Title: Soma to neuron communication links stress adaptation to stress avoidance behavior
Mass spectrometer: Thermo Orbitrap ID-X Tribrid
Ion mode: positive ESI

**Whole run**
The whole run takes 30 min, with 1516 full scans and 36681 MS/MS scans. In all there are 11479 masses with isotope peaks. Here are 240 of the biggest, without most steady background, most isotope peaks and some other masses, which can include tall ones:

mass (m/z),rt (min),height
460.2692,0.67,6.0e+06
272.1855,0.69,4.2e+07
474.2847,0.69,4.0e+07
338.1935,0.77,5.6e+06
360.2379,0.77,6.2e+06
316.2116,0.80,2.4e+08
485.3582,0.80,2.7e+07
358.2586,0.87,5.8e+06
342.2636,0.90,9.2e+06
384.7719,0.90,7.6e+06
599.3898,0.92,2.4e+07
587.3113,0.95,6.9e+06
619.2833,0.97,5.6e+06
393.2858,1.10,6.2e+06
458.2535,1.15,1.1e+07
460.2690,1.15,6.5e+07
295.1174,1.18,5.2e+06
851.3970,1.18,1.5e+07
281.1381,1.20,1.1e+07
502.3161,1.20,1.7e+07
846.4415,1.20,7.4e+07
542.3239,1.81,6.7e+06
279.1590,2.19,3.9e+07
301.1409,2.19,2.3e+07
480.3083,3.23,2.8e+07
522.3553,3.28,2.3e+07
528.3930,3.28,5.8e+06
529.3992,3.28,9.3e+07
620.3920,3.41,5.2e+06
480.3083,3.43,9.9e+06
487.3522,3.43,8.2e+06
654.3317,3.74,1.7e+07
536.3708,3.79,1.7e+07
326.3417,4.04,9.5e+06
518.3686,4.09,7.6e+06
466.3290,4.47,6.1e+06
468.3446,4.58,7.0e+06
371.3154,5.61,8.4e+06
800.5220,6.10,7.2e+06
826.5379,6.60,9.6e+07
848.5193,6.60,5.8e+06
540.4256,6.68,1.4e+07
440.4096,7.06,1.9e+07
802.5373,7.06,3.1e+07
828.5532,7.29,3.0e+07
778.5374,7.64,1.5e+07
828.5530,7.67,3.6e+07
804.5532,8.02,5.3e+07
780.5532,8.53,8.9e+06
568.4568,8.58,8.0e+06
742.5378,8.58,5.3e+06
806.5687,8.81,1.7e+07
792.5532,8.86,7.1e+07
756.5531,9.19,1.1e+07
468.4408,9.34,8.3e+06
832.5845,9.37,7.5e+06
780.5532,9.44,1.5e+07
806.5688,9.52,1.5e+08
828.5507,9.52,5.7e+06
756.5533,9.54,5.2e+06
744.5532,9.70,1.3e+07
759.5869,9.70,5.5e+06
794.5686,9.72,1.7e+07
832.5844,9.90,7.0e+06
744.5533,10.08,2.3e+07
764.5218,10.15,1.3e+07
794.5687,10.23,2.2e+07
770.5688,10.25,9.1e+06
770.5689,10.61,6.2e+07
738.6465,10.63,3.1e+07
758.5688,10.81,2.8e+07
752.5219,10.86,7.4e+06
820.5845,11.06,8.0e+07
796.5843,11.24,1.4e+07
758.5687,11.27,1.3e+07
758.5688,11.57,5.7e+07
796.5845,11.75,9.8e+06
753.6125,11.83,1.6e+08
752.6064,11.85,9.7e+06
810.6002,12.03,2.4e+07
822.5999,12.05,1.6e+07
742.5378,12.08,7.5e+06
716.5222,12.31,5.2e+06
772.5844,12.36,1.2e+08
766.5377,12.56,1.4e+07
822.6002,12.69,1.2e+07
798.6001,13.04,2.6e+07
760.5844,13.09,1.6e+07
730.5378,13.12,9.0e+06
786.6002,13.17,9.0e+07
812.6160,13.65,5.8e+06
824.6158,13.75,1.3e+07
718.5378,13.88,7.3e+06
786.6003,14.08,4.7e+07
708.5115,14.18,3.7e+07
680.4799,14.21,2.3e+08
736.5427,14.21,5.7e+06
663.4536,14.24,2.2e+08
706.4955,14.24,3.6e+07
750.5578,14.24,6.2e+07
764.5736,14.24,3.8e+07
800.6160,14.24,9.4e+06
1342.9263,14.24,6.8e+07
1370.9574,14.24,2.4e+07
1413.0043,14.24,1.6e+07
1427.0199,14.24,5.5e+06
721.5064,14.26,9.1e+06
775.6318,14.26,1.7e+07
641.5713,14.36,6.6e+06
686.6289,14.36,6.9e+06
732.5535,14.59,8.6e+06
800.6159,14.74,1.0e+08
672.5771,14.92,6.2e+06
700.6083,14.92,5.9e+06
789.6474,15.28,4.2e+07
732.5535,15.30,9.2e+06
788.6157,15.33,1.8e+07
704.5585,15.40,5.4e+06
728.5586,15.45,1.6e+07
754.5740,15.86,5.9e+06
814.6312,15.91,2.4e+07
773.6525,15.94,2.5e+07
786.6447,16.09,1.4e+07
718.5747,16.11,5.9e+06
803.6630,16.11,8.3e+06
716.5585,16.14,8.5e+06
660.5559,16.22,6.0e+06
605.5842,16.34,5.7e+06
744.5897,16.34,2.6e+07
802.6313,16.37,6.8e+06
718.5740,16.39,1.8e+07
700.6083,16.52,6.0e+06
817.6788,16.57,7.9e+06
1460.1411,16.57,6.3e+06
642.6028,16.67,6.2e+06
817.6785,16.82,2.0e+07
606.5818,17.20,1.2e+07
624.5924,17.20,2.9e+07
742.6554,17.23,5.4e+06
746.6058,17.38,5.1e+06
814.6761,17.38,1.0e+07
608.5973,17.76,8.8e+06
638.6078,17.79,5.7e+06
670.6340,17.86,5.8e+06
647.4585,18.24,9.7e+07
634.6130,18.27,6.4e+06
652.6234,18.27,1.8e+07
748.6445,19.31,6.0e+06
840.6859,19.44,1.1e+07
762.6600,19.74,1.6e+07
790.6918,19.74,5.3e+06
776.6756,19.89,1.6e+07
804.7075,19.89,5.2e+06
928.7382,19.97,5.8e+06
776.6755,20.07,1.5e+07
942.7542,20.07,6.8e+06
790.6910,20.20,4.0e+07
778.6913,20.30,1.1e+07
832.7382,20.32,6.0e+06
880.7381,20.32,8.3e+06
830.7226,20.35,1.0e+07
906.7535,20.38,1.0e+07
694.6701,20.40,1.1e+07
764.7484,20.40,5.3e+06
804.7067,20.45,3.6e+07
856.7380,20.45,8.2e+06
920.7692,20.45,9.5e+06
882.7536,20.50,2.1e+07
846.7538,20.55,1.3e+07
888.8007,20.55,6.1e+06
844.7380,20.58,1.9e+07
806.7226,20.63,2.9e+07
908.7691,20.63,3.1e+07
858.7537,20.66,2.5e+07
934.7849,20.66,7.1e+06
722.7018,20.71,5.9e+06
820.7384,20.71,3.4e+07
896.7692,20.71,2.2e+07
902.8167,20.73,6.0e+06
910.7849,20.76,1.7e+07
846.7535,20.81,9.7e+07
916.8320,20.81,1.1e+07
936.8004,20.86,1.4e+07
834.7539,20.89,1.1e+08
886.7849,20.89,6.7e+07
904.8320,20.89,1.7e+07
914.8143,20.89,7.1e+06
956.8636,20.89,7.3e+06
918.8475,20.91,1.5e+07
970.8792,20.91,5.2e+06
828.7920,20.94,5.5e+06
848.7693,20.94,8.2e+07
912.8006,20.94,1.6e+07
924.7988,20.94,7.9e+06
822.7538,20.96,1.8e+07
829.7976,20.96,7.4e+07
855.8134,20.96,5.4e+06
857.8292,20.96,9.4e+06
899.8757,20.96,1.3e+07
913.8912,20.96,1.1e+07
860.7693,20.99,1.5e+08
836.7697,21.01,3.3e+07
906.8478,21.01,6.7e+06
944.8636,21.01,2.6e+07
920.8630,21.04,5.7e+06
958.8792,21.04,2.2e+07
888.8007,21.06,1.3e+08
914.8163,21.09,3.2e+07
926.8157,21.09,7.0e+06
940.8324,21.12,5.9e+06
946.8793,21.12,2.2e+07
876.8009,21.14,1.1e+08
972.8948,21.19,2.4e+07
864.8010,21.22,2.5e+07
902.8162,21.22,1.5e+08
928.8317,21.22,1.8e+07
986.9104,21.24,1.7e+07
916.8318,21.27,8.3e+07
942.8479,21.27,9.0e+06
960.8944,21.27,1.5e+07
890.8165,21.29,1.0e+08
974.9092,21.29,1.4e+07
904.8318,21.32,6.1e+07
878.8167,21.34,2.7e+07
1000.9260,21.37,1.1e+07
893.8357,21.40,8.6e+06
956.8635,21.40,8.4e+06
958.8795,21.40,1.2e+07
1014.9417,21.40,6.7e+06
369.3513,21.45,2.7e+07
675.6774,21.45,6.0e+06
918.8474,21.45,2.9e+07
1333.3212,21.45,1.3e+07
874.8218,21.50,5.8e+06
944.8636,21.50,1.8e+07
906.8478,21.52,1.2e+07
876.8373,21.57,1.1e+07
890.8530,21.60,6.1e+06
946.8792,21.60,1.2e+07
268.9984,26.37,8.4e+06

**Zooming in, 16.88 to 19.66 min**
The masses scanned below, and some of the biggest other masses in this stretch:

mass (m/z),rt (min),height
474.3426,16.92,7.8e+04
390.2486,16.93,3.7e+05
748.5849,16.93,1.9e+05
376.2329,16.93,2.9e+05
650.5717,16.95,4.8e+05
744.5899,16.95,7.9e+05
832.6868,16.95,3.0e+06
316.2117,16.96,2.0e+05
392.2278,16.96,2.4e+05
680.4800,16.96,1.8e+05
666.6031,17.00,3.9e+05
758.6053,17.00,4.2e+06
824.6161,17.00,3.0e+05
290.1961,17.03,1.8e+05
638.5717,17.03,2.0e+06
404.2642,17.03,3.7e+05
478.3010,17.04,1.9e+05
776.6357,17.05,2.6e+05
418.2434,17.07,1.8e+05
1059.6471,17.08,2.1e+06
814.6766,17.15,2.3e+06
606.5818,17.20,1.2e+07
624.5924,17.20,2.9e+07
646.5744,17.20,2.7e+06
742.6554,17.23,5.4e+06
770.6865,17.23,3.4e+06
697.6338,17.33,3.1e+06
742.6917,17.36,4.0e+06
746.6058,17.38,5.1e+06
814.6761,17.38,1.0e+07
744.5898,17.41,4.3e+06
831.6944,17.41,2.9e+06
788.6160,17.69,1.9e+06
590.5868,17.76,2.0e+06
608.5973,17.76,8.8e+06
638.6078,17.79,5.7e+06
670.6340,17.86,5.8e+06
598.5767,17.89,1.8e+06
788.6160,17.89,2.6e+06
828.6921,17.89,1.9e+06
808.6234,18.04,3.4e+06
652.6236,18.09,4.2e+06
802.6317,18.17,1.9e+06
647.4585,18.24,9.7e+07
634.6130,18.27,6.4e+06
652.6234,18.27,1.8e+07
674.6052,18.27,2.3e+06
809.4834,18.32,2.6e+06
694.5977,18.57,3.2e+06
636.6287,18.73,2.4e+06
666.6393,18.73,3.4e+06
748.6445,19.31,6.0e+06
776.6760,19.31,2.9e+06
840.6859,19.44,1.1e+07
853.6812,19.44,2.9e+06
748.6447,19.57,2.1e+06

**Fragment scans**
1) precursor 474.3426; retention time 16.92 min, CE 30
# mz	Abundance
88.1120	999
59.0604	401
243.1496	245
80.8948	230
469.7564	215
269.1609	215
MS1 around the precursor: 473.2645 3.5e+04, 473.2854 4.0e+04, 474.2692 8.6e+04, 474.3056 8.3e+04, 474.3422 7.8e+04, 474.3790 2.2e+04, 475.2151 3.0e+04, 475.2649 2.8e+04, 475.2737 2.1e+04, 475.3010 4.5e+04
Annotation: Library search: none. Formula: undetermined. Low-mass fragments fit 88.1120 C5H14N+, 59.0604 C2H7N2+. The spectrum may be mixed.

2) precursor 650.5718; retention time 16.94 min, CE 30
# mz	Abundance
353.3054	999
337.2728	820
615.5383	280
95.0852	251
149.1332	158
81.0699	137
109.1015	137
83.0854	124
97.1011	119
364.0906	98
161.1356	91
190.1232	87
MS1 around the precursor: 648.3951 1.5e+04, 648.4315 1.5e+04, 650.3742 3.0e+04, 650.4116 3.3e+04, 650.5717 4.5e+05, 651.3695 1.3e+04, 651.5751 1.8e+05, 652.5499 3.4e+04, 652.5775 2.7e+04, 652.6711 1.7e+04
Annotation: Likely formula C40H72O5 ([M+NH4]+, ion C40H76NO5+). Likely class: Glycerolipids.
Fragment ions: 81.0699 C6H9+ | 83.0854 C6H11+ | 95.0852 C7H11+ | 97.1011 C7H13+ | 109.1015 C8H13+ | 149.1332 C11H17+ | 190.1232 C12H16NO+ | 337.2728 C21H37O3+ | 353.3054 C22H41O3+

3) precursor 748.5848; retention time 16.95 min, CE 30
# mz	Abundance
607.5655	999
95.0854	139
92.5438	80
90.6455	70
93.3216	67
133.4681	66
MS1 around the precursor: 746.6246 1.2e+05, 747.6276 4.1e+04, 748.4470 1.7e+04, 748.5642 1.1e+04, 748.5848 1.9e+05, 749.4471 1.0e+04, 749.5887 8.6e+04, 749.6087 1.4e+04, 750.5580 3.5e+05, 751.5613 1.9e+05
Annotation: Best ion formula, uncertain: C41H83NO8P+. Another ion of the same compound would help confirm this.
Fragment ions: 95.0854 C7H11+ | 607.5655 C39H75O4+

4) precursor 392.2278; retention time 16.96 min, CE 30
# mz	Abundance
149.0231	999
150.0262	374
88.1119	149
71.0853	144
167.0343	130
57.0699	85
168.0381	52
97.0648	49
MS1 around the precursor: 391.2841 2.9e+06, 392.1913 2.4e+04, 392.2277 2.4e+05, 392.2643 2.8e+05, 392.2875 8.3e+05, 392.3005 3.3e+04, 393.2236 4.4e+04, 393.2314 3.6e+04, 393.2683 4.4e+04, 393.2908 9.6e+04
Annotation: Best ion formula, uncertain: C18H34NO8+. Another ion of the same compound would help confirm this. The spectrum may be mixed.
Fragment ions: 57.0699 C4H9+ | 71.0853 C5H11+ | 88.1119 C5H14N+ | 97.0648 C6H9O+ | 149.0231 C8H5O3+ | 167.0343 C8H7O4+

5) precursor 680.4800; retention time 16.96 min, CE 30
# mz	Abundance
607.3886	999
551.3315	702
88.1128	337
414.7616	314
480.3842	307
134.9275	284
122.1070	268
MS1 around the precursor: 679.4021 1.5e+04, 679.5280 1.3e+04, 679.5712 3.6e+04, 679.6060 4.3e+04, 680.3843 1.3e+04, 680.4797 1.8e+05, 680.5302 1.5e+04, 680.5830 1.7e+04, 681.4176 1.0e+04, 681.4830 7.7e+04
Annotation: Best ion formula, uncertain: C42H67NO4P+.

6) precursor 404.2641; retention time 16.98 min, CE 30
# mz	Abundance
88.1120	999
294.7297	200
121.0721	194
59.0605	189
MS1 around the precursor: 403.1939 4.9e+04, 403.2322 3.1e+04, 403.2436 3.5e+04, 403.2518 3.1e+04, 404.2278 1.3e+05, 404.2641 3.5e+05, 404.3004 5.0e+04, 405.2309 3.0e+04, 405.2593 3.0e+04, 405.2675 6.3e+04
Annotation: Best ion formula, uncertain: C20H38NO7+. This scan alone may not settle the call.
Fragment ions: 88.1120 C5H14N+

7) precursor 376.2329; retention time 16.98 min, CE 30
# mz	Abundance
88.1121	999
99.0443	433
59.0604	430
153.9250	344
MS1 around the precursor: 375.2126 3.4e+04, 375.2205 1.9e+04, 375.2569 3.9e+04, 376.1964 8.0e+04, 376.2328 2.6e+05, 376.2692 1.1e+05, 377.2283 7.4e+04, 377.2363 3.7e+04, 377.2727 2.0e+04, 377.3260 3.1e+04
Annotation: Best ion formula, uncertain: C18H34NO7+. This scan alone may not settle the call.
Fragment ions: 88.1121 C5H14N+ | 99.0443 C5H7O2+

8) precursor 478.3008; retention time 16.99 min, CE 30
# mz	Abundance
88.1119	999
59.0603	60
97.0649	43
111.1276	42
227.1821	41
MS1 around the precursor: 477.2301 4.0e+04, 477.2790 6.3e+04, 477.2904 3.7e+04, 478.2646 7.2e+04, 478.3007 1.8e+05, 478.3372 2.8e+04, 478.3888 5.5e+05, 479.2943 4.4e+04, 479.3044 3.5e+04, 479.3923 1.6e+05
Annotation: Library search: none. Formula: undetermined. Low-mass fragments fit 88.1119 C5H14N+, 59.0603 C2H7N2+. The spectrum may be mixed.

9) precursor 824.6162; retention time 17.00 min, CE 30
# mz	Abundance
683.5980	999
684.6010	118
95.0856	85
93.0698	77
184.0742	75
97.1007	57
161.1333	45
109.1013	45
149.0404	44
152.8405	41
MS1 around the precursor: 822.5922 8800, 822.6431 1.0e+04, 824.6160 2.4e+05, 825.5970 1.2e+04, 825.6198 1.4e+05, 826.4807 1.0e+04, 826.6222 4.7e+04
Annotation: The ion is C47H87NO8P+. Likely class: Glycerophospholipids.
Fragment ions: 93.0698 C7H9+ | 95.0856 C7H11+ | 97.1007 C7H13+ | 109.1013 C8H13+ | 683.5980 C45H79O4+

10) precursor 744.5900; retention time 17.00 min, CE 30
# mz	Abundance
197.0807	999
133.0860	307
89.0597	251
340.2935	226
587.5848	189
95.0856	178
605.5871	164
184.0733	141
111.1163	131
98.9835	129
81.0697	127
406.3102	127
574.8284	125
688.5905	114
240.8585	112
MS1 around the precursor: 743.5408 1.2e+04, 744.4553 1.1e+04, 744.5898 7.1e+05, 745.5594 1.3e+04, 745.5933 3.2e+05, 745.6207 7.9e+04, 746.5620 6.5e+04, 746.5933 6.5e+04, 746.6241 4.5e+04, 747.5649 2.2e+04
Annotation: Probably PE 37:0, C42H84NO8P, as [M+H-H2O]+.
Fragment ions: 81.0697 C6H9+ | 95.0856 C7H11+ | 98.9835 H4O4P+ | 111.1163 C8H15+ | 184.0733 C5H15NO4P+ | 197.0807 C10H13O4+ | 406.3102 C28H40NO+ | 605.5871 C40H77O3+

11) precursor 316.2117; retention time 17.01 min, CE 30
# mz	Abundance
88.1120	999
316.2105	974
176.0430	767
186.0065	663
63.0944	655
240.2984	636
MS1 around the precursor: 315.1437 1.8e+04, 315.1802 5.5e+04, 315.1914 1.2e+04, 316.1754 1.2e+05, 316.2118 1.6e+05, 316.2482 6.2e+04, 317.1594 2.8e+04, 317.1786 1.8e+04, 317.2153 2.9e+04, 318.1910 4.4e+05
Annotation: Best ion formula, uncertain: C16H30NO5+. This scan alone may not settle the call. Much of the strong signal is not assigned to this ion. The spectrum may be mixed.

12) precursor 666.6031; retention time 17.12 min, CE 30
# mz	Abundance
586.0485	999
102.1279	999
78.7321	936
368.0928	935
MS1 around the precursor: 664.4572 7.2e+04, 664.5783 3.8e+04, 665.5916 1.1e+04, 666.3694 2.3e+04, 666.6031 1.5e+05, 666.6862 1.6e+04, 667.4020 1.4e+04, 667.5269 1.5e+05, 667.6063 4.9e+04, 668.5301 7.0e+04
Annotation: Best ion formula, uncertain: C41H80NO5+. This scan alone may not settle the call. Much of the strong signal is not assigned to this ion.

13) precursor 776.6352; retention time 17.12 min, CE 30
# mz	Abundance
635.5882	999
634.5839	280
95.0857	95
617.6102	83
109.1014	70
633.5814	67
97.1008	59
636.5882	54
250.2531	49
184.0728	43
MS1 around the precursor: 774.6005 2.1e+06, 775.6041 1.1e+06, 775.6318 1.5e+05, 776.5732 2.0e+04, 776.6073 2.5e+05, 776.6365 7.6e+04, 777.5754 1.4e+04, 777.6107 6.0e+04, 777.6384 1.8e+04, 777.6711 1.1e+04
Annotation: [M+H]+ of PE-Cer 41:1;O3, C43H87N2O7P. What was isolated is the M+1 isotope of that ion. The spectrum may be mixed.

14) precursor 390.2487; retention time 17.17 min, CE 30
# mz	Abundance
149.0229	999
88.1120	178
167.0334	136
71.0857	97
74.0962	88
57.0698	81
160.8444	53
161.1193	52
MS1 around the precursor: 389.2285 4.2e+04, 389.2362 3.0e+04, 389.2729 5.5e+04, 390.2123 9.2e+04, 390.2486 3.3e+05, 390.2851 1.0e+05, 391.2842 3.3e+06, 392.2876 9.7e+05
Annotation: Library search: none. Formula: undetermined. Low-mass fragments fit 88.1120 C5H14N+, 74.0962 C4H12N+, 71.0857 C5H11+, 57.0698 C4H9+.

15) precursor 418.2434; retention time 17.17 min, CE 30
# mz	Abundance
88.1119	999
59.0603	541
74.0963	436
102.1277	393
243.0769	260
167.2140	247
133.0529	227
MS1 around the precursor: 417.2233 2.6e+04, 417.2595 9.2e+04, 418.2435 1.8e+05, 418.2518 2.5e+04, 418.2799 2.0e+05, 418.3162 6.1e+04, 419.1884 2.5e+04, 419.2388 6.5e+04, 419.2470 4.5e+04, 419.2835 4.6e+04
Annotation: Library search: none. Formula: undetermined. Low-mass fragments fit 102.1277 C6H16N+, 88.1119 C5H14N+, 74.0963 C4H12N+, 59.0603 C2H7N2+. The spectrum may be mixed.

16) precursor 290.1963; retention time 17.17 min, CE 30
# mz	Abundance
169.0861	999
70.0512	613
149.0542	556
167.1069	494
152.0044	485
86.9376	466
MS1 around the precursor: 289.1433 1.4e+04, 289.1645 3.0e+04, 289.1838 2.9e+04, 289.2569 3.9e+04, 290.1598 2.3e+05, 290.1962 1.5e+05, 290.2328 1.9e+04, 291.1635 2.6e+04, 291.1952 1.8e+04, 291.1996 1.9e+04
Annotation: Best ion formula, uncertain: C14H28NO5+. This scan alone may not settle the call. Much of the strong signal is not assigned to this ion. The spectrum may be mixed.

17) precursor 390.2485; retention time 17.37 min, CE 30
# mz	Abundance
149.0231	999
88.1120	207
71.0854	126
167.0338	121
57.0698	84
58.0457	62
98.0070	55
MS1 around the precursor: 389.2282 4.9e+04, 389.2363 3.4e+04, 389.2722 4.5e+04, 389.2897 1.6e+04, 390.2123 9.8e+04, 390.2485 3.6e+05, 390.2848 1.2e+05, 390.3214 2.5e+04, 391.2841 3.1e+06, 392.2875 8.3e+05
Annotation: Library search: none. Formula: undetermined. Low-mass fragments fit 88.1120 C5H14N+, 71.0854 C5H11+, 57.0698 C4H9+.

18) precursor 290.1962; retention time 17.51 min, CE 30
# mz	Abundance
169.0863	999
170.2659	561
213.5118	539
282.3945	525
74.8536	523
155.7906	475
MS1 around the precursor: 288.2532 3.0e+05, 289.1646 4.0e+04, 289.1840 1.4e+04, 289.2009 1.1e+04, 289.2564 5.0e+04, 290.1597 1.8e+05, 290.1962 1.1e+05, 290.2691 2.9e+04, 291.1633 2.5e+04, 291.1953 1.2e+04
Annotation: Best ion formula, uncertain: C14H28NO5+. This scan alone may not settle the call. Much of the strong signal is not assigned to this ion. The spectrum may be mixed.

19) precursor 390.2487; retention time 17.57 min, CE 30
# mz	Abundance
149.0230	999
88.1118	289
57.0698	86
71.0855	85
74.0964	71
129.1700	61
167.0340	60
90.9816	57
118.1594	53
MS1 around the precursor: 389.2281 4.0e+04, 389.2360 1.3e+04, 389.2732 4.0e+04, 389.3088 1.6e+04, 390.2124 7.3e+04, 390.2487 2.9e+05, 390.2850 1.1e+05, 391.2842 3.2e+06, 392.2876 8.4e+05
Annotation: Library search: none. Formula: undetermined. Low-mass fragments fit 88.1118 C5H14N+, 74.0964 C4H12N+, 71.0855 C5H11+, 57.0698 C4H9+.

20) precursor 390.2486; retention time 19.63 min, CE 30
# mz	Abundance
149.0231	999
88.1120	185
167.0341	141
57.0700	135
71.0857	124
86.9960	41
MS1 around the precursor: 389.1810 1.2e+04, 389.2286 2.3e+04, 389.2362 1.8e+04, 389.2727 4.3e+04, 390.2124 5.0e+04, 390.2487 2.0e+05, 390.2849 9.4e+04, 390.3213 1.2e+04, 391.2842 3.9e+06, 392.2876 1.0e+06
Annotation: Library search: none. Formula: undetermined. Low-mass fragments fit 88.1120 C5H14N+, 71.0857 C5H11+, 57.0700 C4H9+.

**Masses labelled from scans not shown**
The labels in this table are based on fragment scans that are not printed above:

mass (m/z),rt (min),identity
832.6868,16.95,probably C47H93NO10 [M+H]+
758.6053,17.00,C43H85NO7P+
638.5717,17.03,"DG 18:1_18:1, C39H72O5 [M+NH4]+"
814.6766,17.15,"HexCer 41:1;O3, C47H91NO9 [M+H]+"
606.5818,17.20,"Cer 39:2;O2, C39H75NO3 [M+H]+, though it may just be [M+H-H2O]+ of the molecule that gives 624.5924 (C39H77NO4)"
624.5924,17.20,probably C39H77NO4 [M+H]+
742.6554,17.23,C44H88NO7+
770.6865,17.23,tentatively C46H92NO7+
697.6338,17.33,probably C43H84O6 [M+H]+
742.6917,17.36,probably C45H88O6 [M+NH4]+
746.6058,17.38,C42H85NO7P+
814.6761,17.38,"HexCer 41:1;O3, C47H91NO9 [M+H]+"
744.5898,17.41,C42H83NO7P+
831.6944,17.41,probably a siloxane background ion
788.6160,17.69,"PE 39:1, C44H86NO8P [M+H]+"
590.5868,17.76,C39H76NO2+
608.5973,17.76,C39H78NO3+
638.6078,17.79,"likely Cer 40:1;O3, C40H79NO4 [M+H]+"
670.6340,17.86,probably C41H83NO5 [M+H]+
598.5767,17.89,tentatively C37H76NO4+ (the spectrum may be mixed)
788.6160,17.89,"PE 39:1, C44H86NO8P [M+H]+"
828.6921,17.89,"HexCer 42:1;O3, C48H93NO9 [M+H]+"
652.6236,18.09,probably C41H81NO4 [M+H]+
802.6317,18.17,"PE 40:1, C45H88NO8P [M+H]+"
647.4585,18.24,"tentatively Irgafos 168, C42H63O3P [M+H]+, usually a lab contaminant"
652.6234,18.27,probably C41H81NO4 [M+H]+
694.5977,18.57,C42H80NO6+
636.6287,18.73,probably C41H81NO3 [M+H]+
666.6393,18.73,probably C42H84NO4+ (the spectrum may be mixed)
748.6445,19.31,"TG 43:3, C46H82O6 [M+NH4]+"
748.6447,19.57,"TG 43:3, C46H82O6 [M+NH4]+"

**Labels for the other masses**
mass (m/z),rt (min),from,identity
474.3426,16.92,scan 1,unknown
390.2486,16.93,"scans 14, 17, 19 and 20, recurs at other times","unknown (perhaps background, or a peak's tail)"
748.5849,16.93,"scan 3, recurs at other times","tentatively C41H83NO8P+ (perhaps background, or a peak's tail)"
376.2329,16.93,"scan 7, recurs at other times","tentatively C18H34NO7+ (perhaps background, or a peak's tail)"
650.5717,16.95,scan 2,probably C40H72O5 [M+NH4]+
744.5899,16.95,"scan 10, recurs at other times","likely PE 37:0, C42H84NO8P [M+H-H2O]+ (perhaps background, or a peak's tail)"
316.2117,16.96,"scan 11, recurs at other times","tentatively C16H30NO5+ (the spectrum may be mixed) (perhaps background, or a peak's tail)"
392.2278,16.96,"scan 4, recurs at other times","tentatively C18H34NO8+ (the spectrum may be mixed) (perhaps background, or a peak's tail)"
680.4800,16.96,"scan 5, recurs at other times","tentatively C42H67NO4P+ (perhaps background, or a peak's tail)"
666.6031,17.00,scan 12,tentatively C41H80NO5+ (the spectrum may be mixed)
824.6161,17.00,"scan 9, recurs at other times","C47H87NO8P+ (perhaps background, or a peak's tail)"
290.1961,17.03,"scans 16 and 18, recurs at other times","tentatively C14H28NO5+ (the spectrum may be mixed) (perhaps background, or a peak's tail)"
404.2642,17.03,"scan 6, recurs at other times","tentatively C20H38NO7+ (perhaps background, or a peak's tail)"
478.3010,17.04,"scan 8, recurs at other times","unknown (perhaps background, or a peak's tail)"
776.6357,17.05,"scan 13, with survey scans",probably an isotope peak of 775.6319
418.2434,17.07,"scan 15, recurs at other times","unknown (perhaps background, or a peak's tail)"
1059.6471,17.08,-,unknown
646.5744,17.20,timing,probably [M+Na]+ of the molecule that gives 624.5924 (C39H77NO4)
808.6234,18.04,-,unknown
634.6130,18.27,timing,probably [M+H-H2O]+ of the molecule that gives 652.6234 (C41H81NO4)
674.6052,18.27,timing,probably [M+Na]+ of the molecule that gives 652.6234 (C41H81NO4)
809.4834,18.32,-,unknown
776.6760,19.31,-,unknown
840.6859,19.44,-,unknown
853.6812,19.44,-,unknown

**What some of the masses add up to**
- At 17.20 min, 2 masses probably come from one molecule, C39H77NO4: 624.5924 [M+H]+ and 646.5744 [M+Na]+.
- At 18.27 min, 3 masses probably come from one molecule, C41H81NO4: 652.6234 [M+H]+, 674.6052 [M+Na]+ and 634.6130 [M+H-H2O]+.